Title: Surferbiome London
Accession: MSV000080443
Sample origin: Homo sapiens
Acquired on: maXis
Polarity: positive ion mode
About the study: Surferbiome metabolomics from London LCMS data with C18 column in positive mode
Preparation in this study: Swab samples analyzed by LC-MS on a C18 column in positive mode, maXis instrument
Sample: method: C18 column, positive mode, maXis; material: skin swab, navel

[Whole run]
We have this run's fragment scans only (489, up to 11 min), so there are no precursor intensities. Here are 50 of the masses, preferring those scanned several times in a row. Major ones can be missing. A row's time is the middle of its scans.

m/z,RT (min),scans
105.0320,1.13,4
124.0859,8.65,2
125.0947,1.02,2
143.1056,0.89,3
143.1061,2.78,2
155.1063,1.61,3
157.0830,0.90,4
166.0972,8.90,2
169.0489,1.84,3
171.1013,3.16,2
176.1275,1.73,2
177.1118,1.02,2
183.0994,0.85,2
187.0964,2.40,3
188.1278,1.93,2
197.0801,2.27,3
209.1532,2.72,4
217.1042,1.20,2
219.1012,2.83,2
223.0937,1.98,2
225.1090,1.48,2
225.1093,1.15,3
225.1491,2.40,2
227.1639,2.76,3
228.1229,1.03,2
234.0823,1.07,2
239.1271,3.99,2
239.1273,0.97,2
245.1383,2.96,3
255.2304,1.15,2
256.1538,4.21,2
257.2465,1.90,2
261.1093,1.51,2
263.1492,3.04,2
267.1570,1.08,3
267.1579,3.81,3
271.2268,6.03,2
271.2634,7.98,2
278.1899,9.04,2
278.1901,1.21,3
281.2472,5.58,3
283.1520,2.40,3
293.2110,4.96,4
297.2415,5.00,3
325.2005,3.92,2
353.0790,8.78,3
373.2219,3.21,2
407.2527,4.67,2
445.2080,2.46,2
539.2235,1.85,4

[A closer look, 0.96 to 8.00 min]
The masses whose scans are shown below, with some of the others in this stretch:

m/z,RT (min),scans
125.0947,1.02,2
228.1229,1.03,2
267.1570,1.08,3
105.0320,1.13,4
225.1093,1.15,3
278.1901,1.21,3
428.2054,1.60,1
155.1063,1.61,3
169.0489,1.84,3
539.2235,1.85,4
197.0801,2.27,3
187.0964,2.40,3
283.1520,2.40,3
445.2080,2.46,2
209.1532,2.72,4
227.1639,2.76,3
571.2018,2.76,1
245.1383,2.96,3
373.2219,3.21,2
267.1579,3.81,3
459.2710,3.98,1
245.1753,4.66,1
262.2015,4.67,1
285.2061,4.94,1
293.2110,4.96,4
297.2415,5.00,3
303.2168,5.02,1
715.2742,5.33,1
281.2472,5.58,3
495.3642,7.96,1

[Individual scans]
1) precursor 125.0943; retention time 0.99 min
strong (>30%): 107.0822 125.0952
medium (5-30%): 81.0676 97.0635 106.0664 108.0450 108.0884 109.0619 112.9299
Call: Precursor loses H2O to 107.0822, C2H4 to 97.0635.

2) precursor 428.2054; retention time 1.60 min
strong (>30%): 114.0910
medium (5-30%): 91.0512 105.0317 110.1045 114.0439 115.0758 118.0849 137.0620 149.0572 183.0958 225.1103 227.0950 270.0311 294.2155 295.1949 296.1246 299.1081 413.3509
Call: Fragments with one fitting formula: 118.0849 C5H12NO2+, 115.0758 C6H11O2+.

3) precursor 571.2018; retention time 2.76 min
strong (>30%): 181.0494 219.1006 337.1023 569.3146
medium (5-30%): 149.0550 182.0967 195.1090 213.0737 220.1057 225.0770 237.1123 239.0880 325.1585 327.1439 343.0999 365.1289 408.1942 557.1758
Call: Not annotated.

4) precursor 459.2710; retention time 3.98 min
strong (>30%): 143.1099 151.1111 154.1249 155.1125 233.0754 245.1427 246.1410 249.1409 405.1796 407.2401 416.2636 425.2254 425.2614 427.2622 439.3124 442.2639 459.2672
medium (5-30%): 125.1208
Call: Precursor loses HNCO to 416.2636.

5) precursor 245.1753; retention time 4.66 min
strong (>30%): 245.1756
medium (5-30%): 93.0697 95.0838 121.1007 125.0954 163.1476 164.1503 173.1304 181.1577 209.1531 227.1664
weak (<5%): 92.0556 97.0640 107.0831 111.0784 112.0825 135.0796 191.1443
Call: Precursor loses 2 H2O to 209.1531, CH2O2 + H2O to 181.1577.

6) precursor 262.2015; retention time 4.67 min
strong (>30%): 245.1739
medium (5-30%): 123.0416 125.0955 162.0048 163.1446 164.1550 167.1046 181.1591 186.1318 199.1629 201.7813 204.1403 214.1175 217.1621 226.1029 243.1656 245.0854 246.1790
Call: Ion formula probably C13H28NO4+.
Peak formulas, by exact mass:
- 125.0955: C8H13O+
- 245.1739: C13H25O4+ (loss of NH3)

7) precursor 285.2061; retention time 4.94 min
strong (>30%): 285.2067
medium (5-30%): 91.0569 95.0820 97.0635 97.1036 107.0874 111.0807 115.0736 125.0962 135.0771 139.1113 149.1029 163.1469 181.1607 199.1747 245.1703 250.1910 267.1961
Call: Composition C16H29O4+; not identified further.

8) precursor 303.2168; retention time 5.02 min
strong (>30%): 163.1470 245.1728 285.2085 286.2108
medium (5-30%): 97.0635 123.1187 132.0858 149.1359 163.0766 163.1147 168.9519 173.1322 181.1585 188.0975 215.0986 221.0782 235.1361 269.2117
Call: Ion formula probably C16H31O5+. Some main peaks are unassigned, so the spectrum may be mixed.

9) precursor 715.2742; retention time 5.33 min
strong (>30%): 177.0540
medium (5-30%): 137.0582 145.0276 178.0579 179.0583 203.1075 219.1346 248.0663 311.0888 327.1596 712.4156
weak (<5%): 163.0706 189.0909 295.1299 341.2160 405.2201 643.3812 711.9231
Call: [M+H]+ of C40H42O12; best candidate, uncertain: COc1cc(C=CC(=O)OCC(Cc2ccc(O)c(OC)c2)C(COC(=O)C=Cc2ccc(O)c(OC)c2)Cc2ccc(O)c(OC)c2)ccc1O. Class: Dibenzylbutane lignans.
Peak formulas, by exact mass:
- 137.0582: C8H9O2+
- 145.0276: C9H5O2+
- 177.0540: C10H9O3+
- 189.0909: C12H13O2+
- 295.1299: C19H19O3+
- 311.0888: C18H15O5+
- 327.1596: C20H23O4+
- 405.2201: C30H29O+
Possible structures for C40H42O12 [M+H]+ (probability):
- COc1cc(C=CC(=O)OCC(Cc2ccc(O)c(OC)c2)C(COC(=O)C=Cc2ccc(O)c(OC)c2)Cc2ccc(O)c(OC)c2)ccc1O (0.67)
- COc1ccc(C=CC(=O)OCC(Cc2ccc(O)c(OC)c2)C(COC(=O)C=Cc2ccc(O)c(OC)c2)Cc2ccc(O)c(OC)c2)cc1O (0.04)
- not listed (0.29)

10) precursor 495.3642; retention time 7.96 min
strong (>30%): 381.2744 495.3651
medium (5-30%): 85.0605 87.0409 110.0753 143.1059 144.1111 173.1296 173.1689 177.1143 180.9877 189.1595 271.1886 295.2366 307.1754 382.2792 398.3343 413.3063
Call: Unknown.

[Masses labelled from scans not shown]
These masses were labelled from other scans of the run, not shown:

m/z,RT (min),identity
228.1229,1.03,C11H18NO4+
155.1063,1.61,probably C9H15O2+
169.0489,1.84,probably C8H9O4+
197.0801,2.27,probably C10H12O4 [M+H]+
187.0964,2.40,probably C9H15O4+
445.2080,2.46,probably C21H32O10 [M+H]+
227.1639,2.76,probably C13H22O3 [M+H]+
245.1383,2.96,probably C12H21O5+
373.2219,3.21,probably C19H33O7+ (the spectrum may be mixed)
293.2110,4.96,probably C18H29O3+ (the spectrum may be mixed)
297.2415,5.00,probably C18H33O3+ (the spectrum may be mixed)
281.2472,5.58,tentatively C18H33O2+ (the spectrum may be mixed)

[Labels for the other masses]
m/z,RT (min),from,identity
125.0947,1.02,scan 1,unlabelled
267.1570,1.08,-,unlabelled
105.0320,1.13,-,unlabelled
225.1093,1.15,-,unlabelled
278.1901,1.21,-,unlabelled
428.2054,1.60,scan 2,unlabelled
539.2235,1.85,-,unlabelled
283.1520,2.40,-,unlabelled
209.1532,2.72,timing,probably [M+H-H2O]+ of the molecule that gives 227.1639 (C13H22O3)
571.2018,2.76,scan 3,unlabelled
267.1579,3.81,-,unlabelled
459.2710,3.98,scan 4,unlabelled
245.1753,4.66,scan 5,unlabelled
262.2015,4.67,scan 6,tentatively C13H28NO4+
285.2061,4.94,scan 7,probably C16H29O4+
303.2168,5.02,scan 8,tentatively C16H31O5+ (the spectrum may be mixed)
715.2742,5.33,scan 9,"tentatively COc1cc(C=CC(=O)OCC(Cc2ccc(O)c(OC)c2)C(COC(=O)C=Cc2ccc(O)c(OC)c2)Cc2ccc(O)c(OC)c2)ccc1O, C40H42O12 [M+H]+"
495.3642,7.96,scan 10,unlabelled

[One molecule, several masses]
- At 2.76 min, 2 masses probably come from one molecule, C13H22O3: 227.1639 [M+H]+ and 209.1532 [M+H-H2O]+.